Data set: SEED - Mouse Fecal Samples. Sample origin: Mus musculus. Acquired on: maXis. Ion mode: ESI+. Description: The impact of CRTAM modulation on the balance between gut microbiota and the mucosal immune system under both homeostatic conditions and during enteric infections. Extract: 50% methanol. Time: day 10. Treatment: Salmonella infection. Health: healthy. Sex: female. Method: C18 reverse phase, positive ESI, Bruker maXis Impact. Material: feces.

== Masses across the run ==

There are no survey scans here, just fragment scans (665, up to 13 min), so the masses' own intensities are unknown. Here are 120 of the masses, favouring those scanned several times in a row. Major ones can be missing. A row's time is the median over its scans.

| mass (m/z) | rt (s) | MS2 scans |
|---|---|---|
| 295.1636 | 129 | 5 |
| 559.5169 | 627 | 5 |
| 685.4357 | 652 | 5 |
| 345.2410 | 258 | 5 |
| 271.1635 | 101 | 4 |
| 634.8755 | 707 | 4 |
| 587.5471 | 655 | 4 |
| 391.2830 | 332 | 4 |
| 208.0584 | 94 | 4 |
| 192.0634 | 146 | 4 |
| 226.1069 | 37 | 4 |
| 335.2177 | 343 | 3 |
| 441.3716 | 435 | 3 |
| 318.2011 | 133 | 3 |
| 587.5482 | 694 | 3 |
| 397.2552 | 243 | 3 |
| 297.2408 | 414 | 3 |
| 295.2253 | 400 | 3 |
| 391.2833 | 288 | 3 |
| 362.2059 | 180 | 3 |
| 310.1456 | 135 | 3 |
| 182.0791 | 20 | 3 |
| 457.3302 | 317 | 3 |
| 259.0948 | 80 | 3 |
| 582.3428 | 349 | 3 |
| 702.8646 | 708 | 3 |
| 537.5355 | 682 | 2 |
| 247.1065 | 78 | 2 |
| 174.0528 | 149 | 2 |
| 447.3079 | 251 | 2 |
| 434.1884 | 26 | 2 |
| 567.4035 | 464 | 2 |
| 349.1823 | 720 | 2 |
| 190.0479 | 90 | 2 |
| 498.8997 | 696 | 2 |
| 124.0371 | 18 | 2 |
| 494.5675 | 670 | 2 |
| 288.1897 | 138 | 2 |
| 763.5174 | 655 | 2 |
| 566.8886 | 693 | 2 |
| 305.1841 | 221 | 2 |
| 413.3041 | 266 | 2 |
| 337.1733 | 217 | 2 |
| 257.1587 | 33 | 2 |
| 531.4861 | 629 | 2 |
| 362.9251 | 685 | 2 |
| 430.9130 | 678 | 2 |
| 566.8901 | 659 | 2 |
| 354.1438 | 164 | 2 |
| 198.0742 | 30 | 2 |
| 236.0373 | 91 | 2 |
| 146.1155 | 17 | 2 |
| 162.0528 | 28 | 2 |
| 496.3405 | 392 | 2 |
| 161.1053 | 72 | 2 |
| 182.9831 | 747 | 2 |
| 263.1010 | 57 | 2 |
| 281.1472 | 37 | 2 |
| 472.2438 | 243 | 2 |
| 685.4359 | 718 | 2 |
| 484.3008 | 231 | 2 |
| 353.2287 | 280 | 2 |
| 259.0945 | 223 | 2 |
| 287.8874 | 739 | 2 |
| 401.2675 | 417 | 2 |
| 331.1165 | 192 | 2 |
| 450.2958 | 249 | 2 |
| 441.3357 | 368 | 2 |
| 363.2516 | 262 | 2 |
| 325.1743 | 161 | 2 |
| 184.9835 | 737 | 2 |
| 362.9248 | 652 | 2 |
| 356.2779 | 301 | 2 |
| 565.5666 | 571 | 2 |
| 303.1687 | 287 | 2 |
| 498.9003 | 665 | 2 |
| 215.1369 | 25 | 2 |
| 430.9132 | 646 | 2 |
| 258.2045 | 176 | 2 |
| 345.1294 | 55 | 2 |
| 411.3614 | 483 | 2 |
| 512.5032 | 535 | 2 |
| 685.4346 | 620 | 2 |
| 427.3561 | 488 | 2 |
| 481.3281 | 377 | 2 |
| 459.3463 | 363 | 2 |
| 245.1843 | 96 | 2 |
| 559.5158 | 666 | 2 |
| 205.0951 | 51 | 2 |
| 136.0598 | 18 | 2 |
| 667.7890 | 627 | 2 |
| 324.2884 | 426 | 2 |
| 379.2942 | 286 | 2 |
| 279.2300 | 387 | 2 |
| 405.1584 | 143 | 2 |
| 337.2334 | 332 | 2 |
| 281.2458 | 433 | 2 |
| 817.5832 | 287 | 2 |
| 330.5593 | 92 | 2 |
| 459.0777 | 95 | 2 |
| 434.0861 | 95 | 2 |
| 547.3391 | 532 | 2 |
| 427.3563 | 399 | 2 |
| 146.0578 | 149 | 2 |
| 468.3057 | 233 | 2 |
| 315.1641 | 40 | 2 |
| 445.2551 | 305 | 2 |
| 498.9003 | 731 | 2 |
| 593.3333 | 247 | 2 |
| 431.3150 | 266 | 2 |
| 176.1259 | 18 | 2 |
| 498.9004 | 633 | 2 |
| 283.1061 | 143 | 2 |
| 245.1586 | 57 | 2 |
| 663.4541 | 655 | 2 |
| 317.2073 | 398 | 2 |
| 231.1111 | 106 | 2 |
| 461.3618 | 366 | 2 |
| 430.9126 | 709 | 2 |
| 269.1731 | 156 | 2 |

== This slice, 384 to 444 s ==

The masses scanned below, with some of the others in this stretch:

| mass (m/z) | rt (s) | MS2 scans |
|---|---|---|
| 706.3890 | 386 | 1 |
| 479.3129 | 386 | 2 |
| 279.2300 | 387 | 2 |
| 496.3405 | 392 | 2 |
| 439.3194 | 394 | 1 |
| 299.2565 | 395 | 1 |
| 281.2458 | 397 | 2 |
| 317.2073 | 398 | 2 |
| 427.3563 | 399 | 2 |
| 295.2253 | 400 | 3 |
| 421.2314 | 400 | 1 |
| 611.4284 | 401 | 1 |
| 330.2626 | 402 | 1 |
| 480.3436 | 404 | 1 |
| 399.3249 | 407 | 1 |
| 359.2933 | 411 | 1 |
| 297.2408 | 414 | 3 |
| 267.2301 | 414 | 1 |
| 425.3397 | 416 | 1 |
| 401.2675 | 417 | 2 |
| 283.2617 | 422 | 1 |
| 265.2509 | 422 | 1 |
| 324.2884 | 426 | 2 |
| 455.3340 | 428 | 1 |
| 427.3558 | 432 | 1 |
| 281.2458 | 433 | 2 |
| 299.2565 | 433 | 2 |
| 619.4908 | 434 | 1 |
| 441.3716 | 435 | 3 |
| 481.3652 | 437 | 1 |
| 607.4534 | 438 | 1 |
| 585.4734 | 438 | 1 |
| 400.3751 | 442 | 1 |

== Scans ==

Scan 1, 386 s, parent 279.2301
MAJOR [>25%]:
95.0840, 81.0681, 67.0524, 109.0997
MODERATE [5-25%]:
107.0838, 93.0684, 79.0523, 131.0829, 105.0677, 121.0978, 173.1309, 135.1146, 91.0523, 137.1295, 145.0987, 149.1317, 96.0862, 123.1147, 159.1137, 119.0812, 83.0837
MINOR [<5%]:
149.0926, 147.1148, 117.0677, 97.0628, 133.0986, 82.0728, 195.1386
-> Probably FA 18:3, C18H30O2, as [M+H]+. Estimated probability 0.81.
Annotated peaks:
m/z 67.0524 C5H7+
m/z 79.0523 C6H7+
m/z 81.0681 C6H9+ (loss of C12H22O2)
m/z 83.0837 C6H11+ (loss of C12H20O2)
m/z 91.0523 C7H7+ (loss of C11H24O2)
m/z 93.0684 C7H9+ (loss of C11H22O2)
m/z 95.0840 C7H11+ (loss of C11H20O2)
m/z 97.0628 C6H9O+ (loss of C12H22O)
m/z 105.0677 C8H9+ (loss of C10H22O2)
m/z 107.0838 C8H11+ (loss of C10H20O2)
m/z 109.0997 C8H13+ (loss of C10H18O2)
m/z 117.0677 C9H9+
m/z 123.1147 C9H15+ (loss of C9H16O2)
m/z 135.1146 C10H15+ (loss of C8H16O2)
m/z 145.0987 C11H13+
m/z 147.1148 C11H15+ (loss of C7H16O2)
m/z 149.1317 C11H17+ (loss of C7H14O2)

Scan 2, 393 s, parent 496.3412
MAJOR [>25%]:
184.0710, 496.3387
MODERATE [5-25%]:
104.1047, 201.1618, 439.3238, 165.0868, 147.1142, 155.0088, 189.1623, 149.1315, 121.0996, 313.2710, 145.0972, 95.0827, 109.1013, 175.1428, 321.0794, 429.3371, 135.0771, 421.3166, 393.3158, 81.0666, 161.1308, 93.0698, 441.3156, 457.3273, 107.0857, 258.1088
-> The ion is C24H51NO7P+. Estimated probability 0.94. Likely class: Glycerophospholipids. This scan alone may not settle the call.
Annotated peaks:
m/z 93.0698 C7H9+
m/z 121.0996 C9H13+
m/z 147.1142 C11H15+
m/z 149.1315 C11H17+
m/z 155.0088 C3H8O5P+
m/z 161.1308 C12H17+
m/z 184.0710 C5H15NO4P+
m/z 189.1623 C14H21+
m/z 201.1618 C15H21+
m/z 313.2710 C19H37O3+ (loss of C5H14NO4P)
m/z 496.3387 precursor

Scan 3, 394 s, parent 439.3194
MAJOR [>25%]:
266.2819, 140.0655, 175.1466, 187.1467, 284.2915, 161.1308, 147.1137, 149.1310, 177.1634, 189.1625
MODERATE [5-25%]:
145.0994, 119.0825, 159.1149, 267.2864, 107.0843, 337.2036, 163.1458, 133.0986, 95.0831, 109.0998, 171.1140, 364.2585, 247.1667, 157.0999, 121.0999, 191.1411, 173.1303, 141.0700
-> Small ions: 173.1303 C13H17+, 163.1458 C12H19+, 161.1308 C12H17+, 159.1149 C12H15+, 157.0999 C12H13+, 149.1310 C11H17+, 145.0994 C11H13+, 121.0999 C9H13+, 109.0998 C8H13+, 107.0843 C8H11+.

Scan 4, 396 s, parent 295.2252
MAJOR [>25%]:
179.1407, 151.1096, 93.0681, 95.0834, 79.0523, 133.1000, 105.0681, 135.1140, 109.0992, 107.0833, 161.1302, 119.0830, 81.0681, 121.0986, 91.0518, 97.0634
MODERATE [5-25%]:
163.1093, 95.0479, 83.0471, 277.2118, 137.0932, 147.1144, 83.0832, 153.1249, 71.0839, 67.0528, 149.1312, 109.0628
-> Likely formula C18H30O3 ([M+H]+, ion C18H31O3+). Estimated probability 0.92.
Annotated peaks:
m/z 67.0528 C5H7+
m/z 71.0839 C5H11+
m/z 79.0523 C6H7+
m/z 81.0681 C6H9+
m/z 83.0471 C5H7O+
m/z 93.0681 C7H9+
m/z 95.0479 C6H7O+
m/z 95.0834 C7H11+
m/z 97.0634 C6H9O+ (loss of C12H22O2)
m/z 105.0681 C8H9+ (loss of C10H22O3)
m/z 107.0833 C8H11+ (loss of C10H20O3)
m/z 109.0628 C7H9O+ (loss of C11H22O2)
m/z 109.0992 C8H13+ (loss of C10H18O3)
m/z 133.1000 C10H13+ (loss of C8H18O3)
m/z 147.1144 C11H15+ (loss of C7H16O3)
m/z 149.1312 C11H17+ (loss of C7H14O3)
m/z 151.1096 C10H15O+ (loss of C8H16O2)
m/z 153.1249 C10H17O+ (loss of C8H14O2)
m/z 161.1302 C12H17+ (loss of C6H14O3)
m/z 163.1093 C11H15O+ (loss of C7H16O2)
m/z 179.1407 C12H19O+ (loss of C6H12O2)
m/z 277.2118 C18H29O2+ (loss of H2O)

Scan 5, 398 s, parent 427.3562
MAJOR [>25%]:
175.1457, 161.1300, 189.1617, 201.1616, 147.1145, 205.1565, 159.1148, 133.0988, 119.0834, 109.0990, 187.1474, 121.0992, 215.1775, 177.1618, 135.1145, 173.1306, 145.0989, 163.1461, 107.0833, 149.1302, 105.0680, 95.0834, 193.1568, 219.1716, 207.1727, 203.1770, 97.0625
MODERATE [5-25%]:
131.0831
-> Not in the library, but it fragments like Soyaspongenol C (CC1(C)C=CC2(C)CCC3(C)C(=CCC4C5(C)CCC(O)C(C)(CO)C5CCC43C)C2C1) offset by -14.0157 = -CH2. So [M+H]+ of C29H46O2. Probably one CH2 fewer (demethylated form or lower homolog); the site is not known. The link is tentative.
Annotated peaks:
m/z 95.0834 C7H11+
m/z 105.0680 C8H9+
m/z 107.0833 C8H11+
m/z 109.0990 C8H13+
m/z 119.0834 C9H11+
m/z 121.0992 C9H13+
m/z 131.0831 C10H11+
m/z 133.0988 C10H13+
m/z 135.1145 C10H15+
m/z 145.0989 C11H13+
m/z 147.1145 C11H15+
m/z 149.1302 C11H17+
m/z 159.1148 C12H15+
m/z 161.1300 C12H17+
m/z 163.1461 C12H19+
m/z 173.1306 C13H17+
m/z 175.1457 C13H19+
m/z 177.1618 C13H21+
m/z 189.1617 C14H21+
m/z 201.1616 C15H21+
m/z 203.1770 C15H23+
m/z 205.1565 C14H21O+
m/z 207.1727 C14H23O+
m/z 215.1775 C16H23+
m/z 219.1716 C15H23O+

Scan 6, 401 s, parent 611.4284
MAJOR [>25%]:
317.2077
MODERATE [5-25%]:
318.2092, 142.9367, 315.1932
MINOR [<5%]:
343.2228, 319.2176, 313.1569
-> Elutes with scan 4, and the two masses fit one molecule, C18H30O3, as [M+H]+ there and [2M+Na]+ here. So this ion is probably C36H60NaO6+.
Annotated peaks:
m/z 315.1932 C20H27O3+
m/z 317.2077 C20H29O3+
m/z 343.2228 C22H31O3+

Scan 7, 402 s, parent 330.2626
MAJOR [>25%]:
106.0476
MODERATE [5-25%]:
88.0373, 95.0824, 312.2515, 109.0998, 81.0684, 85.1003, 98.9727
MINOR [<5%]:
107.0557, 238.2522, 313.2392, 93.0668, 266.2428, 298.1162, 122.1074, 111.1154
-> Likely formula C18H35NO4 ([M+H]+, ion C18H36NO4+). Estimated probability 0.98. Likely class: Carboxylic acids and derivatives.
Candidates for C18H35NO4 [M+H]+, with the chance of each:
Ser-C15:0, CCCCCCCCCCCCCCC(=O)NC(CO)C(=O)O (in silico), p=0.12
none of these, p=0.88
Annotated peaks:
m/z 81.0684 C6H9+
m/z 85.1003 C6H13+
m/z 88.0373 C3H6NO2+
m/z 106.0476 C3H8NO3+
m/z 109.0998 C8H13+
m/z 312.2515 C18H34NO3+ (loss of H2O)

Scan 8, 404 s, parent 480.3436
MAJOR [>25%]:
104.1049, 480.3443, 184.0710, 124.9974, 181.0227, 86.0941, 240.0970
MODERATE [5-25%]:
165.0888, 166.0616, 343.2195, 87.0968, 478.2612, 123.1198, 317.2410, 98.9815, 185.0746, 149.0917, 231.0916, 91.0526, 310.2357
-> Lipid LPC O-16:1 (C24H50NO6P, [M+H]+), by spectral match. Class: ether lysophosphatidylcholine.
Annotated peaks:
m/z 104.1049 C5H14NO+
m/z 124.9974 C2H6O4P+
m/z 165.0888 C10H13O2+
m/z 166.0616 C5H13NO3P+
m/z 184.0710 C5H15NO4P+
m/z 240.0970 C8H19NO5P+
m/z 480.3443 precursor

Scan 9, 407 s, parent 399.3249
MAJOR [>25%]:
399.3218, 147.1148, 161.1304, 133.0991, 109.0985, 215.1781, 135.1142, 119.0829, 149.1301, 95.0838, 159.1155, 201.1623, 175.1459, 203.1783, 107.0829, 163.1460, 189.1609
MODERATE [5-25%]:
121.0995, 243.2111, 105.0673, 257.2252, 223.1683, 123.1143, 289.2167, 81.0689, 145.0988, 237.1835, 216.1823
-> Likely formula C27H46O4 ([M+H-2H2O]+, ion C27H43O2+). Estimated probability 0.74. Likely class: Steroids and steroid derivatives.
Candidates, with the chance of each:
3beta,7beta-Dihydroxy-5beta-cholestan-26-oic acid, CC(CCCC(C)C1CCC2C3C(O)CC4CC(O)CCC4(C)C3CCC12C)C(=O)O as [M+H-2H2O]+, p=0.21
3-hydroxy-5-cholestenoic acid, CC(CCCC(C)C1CCC2C3CC=C4CC(O)CCC4(C)C3CCC12C)C(=O)O as [M+H-H2O]+, p=0.20
none of these, p=0.59
Annotated peaks:
m/z 81.0689 C6H9+
m/z 95.0838 C7H11+
m/z 121.0995 C9H13+
m/z 133.0991 C10H13+
m/z 135.1142 C10H15+
m/z 145.0988 C11H13+
m/z 147.1148 C11H15+
m/z 149.1301 C11H17+
m/z 159.1155 C12H15+
m/z 161.1304 C12H17+
m/z 163.1460 C12H19+
m/z 175.1459 C13H19+
m/z 189.1609 C14H21+
m/z 201.1623 C15H21+ (loss of C12H22O2)
m/z 203.1783 C15H23+ (loss of C12H20O2)
m/z 215.1781 C16H23+ (loss of C11H20O2)
m/z 237.1835 C15H25O2+ (loss of C12H18)
m/z 399.3218 precursor

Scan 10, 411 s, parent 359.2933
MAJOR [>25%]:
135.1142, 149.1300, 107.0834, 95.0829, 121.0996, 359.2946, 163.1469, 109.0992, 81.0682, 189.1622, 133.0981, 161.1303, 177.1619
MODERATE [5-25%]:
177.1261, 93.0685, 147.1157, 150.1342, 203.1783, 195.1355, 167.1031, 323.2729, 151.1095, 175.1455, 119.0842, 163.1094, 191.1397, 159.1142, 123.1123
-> Tentatively Lithocholic acid, CC(CCC(=O)O)C1CCC2C3CCC4CC(O)CCC4(C)C3CCC12C (C24H40O3, [M+H-H2O]+). Estimated probability 0.59. Likely class: Steroids and steroid derivatives.
Candidates for C24H40O3 [M+H-H2O]+, with the chance of each:
Lithocholic acid, CC(CCC(=O)O)C1CCC2C3CCC4CC(O)CCC4(C)C3CCC12C, p=0.59
CC(CCC(=O)O)C1CCC2C3CCC4CCCC(O)C4(C)C3CCC12C, p=0.04
7alpha-Hydroxy-5beta-cholan-24-oic Acid, CC(CCC(=O)O)C1CCC2C3C(O)CC4CCCCC4(C)C3CCC12C, p=0.03
none of these, p=0.34
Annotated peaks:
m/z 81.0682 C6H9+
m/z 93.0685 C7H9+
m/z 107.0834 C8H11+
m/z 109.0992 C8H13+
m/z 119.0842 C9H11+
m/z 121.0996 C9H13+
m/z 135.1142 C10H15+
m/z 147.1157 C11H15+
m/z 149.1300 C11H17+
m/z 151.1095 C10H15O+
m/z 159.1142 C12H15+
m/z 161.1303 C12H17+ (loss of C12H22O2)
m/z 163.1094 C11H15O+ (loss of C13H24O)
m/z 163.1469 C12H19+ (loss of C12H20O2)
m/z 175.1455 C13H19+ (loss of C11H20O2)
m/z 177.1261 C12H17O+ (loss of C12H22O)
m/z 177.1619 C13H21+ (loss of C11H18O2)
m/z 189.1622 C14H21+ (loss of C10H18O2)
m/z 191.1397 C13H19O+ (loss of C11H20O)
m/z 195.1355 C12H19O2+ (loss of C12H20)
m/z 203.1783 C15H23+ (loss of C9H16O2)
m/z 359.2946 precursor

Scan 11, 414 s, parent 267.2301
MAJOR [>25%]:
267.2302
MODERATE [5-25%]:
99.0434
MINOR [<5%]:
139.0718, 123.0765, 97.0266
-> Best ion formula, uncertain: C17H31O2+. This scan alone may not settle the call. Estimated probability 0.73.
Candidates for C17H30O2 [M+H]+, with the chance of each:
CCOC(CC)CCCCC1CCC2CC(=O)CC12, p=0.07
5-Tridecylfuran-2(5H)-one, CCCCCCCCCCCCCC1C=CC(=O)O1, p=0.04
2-[(1E,3E)-2,3,8,8-tetramethylnona-1,3-dienyl]-1,3-dioxane, CC(=CCCCC(C)(C)C)C(C)=CC1OCCCO1, p=0.03
none of these, p=0.86
Annotated peaks:
m/z 97.0266 C5H5O2+ (loss of C12H26)
m/z 99.0434 C5H7O2+ (loss of C12H24)
m/z 267.2302 precursor

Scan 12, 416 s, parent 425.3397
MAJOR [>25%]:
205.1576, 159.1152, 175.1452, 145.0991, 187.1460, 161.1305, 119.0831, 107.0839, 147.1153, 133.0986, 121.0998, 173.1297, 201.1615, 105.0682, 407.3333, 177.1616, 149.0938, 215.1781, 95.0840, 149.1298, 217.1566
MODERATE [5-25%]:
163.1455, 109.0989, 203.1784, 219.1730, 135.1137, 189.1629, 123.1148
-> The ion is C29H45O2+. Estimated probability 1.00.
Annotated peaks:
m/z 95.0840 C7H11+
m/z 105.0682 C8H9+
m/z 107.0839 C8H11+
m/z 109.0989 C8H13+
m/z 119.0831 C9H11+
m/z 121.0998 C9H13+
m/z 123.1148 C9H15+
m/z 133.0986 C10H13+
m/z 145.0991 C11H13+
m/z 147.1153 C11H15+
m/z 149.0938 C10H13O+
m/z 149.1298 C11H17+
m/z 159.1152 C12H15+
m/z 161.1305 C12H17+
m/z 163.1455 C12H19+
m/z 173.1297 C13H17+
m/z 175.1452 C13H19+
m/z 177.1616 C13H21+
m/z 187.1460 C14H19+
m/z 189.1629 C14H21+
m/z 201.1615 C15H21+
m/z 203.1784 C15H23+
m/z 205.1576 C14H21O+
m/z 215.1781 C16H23+
m/z 217.1566 C15H21O+
m/z 219.1730 C15H23O+

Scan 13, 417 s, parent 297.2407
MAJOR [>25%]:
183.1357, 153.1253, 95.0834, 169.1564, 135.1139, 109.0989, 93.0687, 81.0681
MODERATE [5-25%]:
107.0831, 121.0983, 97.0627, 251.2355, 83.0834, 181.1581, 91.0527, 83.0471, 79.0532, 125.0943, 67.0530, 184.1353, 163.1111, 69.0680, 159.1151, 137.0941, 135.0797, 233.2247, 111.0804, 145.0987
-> The ion is C18H33O3+. Estimated probability 1.00.
Annotated peaks:
m/z 67.0530 C5H7+
m/z 69.0680 C5H9+
m/z 79.0532 C6H7+
m/z 81.0681 C6H9+
m/z 91.0527 C7H7+
m/z 93.0687 C7H9+
m/z 95.0834 C7H11+
m/z 97.0627 C6H9O+
m/z 109.0989 C8H13+ (loss of C10H20O3)
m/z 125.0943 C8H13O+ (loss of C10H20O2)
m/z 135.0797 C9H11O+
m/z 137.0941 C9H13O+ (loss of C9H20O2)
m/z 145.0987 C11H13+
m/z 153.1253 C10H17O+ (loss of C8H16O2)
m/z 159.1151 C12H15+
m/z 169.1564 C11H21O+ (loss of C7H12O2)
m/z 183.1357 C11H19O2+ (loss of C7H14O)
m/z 233.2247 C17H29+ (loss of CH2O2 + H2O)
m/z 251.2355 C17H31O+ (loss of CH2O2)

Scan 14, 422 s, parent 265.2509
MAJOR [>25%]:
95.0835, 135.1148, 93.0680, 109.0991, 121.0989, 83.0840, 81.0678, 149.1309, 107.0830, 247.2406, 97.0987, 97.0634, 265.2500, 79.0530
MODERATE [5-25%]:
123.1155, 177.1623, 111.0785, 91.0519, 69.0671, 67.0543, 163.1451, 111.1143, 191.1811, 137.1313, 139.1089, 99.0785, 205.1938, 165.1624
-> The ion is C18H33O+. Estimated probability 1.00.
Annotated peaks:
m/z 67.0543 C5H7+ (loss of C13H26O)
m/z 79.0530 C6H7+ (loss of C12H26O)
m/z 83.0840 C6H11+ (loss of C12H22O)
m/z 93.0680 C7H9+ (loss of C11H24O)
m/z 95.0835 C7H11+ (loss of C11H22O)
m/z 97.0634 C6H9O+ (loss of C12H24)
m/z 99.0785 C6H11O+ (loss of C12H22)
m/z 109.0991 C8H13+ (loss of C10H20O)
m/z 111.0785 C7H11O+ (loss of C11H22)
m/z 121.0989 C9H13+ (loss of C9H20O)
m/z 123.1155 C9H15+ (loss of C9H18O)
m/z 135.1148 C10H15+ (loss of C8H18O)
m/z 137.1313 C10H17+ (loss of C8H16O)
m/z 149.1309 C11H17+ (loss of C7H16O)
m/z 165.1624 C12H21+ (loss of C6H12O)
m/z 177.1623 C13H21+ (loss of C5H12O)
m/z 205.1938 C15H25+ (loss of C3H8O)
m/z 247.2406 C18H31+ (loss of H2O)
m/z 265.2500 precursor

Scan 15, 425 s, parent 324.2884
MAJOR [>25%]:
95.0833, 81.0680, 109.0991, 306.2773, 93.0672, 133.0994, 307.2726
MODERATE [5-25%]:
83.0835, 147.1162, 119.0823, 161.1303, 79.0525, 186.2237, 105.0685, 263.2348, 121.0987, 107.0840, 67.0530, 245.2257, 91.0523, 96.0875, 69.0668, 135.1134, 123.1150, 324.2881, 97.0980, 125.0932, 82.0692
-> The ion is C20H38NO2+. Estimated probability 1.00.
Annotated peaks:
m/z 67.0530 C5H7+
m/z 79.0525 C6H7+
m/z 81.0680 C6H9+
m/z 83.0835 C6H11+
m/z 91.0523 C7H7+
m/z 105.0685 C8H9+
m/z 107.0840 C8H11+
m/z 109.0991 C8H13+
m/z 121.0987 C9H13+
m/z 123.1150 C9H15+
m/z 133.0994 C10H13+
m/z 147.1162 C11H15+
m/z 161.1303 C12H17+
m/z 263.2348 C18H31O+ (loss of C2H7NO)
m/z 306.2773 C20H36NO+ (loss of H2O)
m/z 324.2881 precursor

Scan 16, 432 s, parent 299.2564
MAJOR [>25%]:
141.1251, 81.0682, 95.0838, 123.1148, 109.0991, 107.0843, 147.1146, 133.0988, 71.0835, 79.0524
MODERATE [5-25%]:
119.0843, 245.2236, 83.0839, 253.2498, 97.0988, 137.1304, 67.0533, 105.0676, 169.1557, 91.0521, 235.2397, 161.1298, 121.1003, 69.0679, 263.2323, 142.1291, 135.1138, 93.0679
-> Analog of 8-hydroxy-8-(3-octyloxiran-2-yl)octanoic acid (CCCCCCCCC1OC1C(O)CCCCCCC(=O)O); mass difference -15.9949, -O. That gives C18H34O3 ([M+H]+). The scaffold is a hypothesis.
Annotated peaks:
m/z 79.0524 C6H7+
m/z 81.0682 C6H9+
m/z 83.0839 C6H11+
m/z 93.0679 C7H9+
m/z 95.0838 C7H11+
m/z 105.0676 C8H9+
m/z 107.0843 C8H11+
m/z 109.0991 C8H13+ (loss of C10H22O3)
m/z 119.0843 C9H11+
m/z 121.1003 C9H13+
m/z 123.1148 C9H15+ (loss of C9H20O3)
m/z 133.0988 C10H13+
m/z 137.1304 C10H17+ (loss of C8H18O3)
m/z 141.1251 C9H17O+ (loss of C9H18O2)
m/z 147.1146 C11H15+
m/z 161.1298 C12H17+
m/z 169.1557 C11H21O+ (loss of C7H14O2)
m/z 235.2397 C17H31+ (loss of CH2O2 + H2O)
m/z 245.2236 C18H29+ (loss of 3 H2O)
m/z 263.2323 C18H31O+ (loss of 2 H2O)

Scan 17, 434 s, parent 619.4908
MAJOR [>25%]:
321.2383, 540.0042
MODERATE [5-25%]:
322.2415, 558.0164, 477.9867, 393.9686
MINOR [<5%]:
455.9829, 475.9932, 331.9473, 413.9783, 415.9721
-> Comes out with scan 16, and the two masses fit one molecule, C18H34O3, as [M+H]+ there and [2M+Na]+ here. So this ion is probably C36H68NaO6+.

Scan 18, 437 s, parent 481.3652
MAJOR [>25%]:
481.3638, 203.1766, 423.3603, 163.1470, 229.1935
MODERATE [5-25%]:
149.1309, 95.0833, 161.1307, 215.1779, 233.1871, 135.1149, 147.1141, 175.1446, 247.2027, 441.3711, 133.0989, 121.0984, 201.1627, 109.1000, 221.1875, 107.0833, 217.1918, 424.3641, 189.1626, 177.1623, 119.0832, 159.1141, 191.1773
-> Small ions: 163.1470 C12H19+, 161.1307 C12H17+, 149.1309 C11H17+, 135.1149 C10H15+, 133.0989 C10H13+, 109.1000 C8H13+.

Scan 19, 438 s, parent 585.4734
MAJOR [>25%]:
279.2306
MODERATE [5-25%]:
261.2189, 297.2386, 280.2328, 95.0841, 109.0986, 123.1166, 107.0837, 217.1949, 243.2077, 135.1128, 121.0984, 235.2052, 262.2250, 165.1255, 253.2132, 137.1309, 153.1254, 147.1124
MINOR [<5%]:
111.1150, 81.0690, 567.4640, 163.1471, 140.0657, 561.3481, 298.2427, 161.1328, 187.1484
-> Best ion formula, uncertain: C34H65O7+. This ion alone may not settle the call.

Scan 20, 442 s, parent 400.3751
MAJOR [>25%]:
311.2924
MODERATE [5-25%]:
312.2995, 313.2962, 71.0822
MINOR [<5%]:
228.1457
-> Tentatively 2-hydroxyethyl-dimethyl-(2-octadecanoyloxyethyl)azanium, CCCCCCCCCCCCCCCCCC(=O)OCC[N+](C)(C)CCO or a related isomer (C24H50NO3, [M]+). Estimated probability 0.59.
Annotated peaks:
m/z 311.2924 C20H39O2+ (loss of C4H11NO)

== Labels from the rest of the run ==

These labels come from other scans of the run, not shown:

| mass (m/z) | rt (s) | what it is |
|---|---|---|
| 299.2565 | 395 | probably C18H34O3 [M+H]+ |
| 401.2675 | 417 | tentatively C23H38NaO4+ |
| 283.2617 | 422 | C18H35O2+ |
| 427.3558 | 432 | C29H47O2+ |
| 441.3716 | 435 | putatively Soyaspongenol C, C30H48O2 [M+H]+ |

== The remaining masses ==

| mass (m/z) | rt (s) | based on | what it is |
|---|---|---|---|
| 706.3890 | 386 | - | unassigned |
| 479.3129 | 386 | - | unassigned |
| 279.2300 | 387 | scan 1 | likely FA 18:3, C18H30O2 [M+H]+ |
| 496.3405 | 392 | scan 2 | probably C24H51NO7P+ |
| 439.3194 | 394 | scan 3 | unassigned |
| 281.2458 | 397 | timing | probably [M+H-H2O]+ of the molecule that gives 299.2565 (C18H34O3) |
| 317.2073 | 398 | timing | probably [M+Na]+ of the molecule that gives 295.2253 (C18H30O3) |
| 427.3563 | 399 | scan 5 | probably C29H46O2 [M+H]+ |
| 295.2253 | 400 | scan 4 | probably C18H30O3 [M+H]+ |
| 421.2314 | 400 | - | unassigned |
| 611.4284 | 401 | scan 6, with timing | probably [2M+Na]+ of the molecule that gives 295.2253 (C18H30O3) |
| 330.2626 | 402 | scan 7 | probably C18H35NO4 [M+H]+ |
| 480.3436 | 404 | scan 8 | putatively LPC O-16:1, C24H50NO6P [M+H]+ |
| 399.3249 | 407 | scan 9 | probably C27H46O4 [M+H-2H2O]+ |
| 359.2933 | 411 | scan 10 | tentatively Lithocholic acid, C24H40O3 [M+H-H2O]+ |
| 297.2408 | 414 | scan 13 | C18H33O3+ |
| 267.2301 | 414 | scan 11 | tentatively C17H31O2+ |
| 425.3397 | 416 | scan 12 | C29H45O2+ |
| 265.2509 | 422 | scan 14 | C18H33O+ |
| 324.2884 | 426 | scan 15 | C20H38NO2+ |
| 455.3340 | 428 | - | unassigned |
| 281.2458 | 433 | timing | probably [M+H-H2O]+ of the molecule that gives 299.2565 (C18H34O3) |
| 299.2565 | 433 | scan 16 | probably C18H34O3 [M+H]+ |
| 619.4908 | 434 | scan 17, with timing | probably [2M+Na]+ of the molecule that gives 299.2565 (C18H34O3) |
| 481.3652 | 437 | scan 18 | unassigned |
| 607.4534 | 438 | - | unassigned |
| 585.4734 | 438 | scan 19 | tentatively C34H65O7+ |
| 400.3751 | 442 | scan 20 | tentatively 2-hydroxyethyl-dimethyl-(2-octadecanoyloxyethyl)azanium or an isomer, C24H50NO3 [M]+, usually a lab contaminant |

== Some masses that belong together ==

- At 395 s, 2 masses probably come from one molecule, C18H34O3: 299.2565 [M+H]+ and 281.2458 [M+H-H2O]+.
- At 400 s, 3 masses probably come from one molecule, C18H30O3: 295.2253 [M+H]+, 317.2073 [M+Na]+ and 611.4284 [2M+Na]+.
- At 433 s, 3 masses probably come from one molecule, C18H34O3: 299.2565 [M+H]+, 281.2458 [M+H-H2O]+ and 619.4908 [2M+Na]+.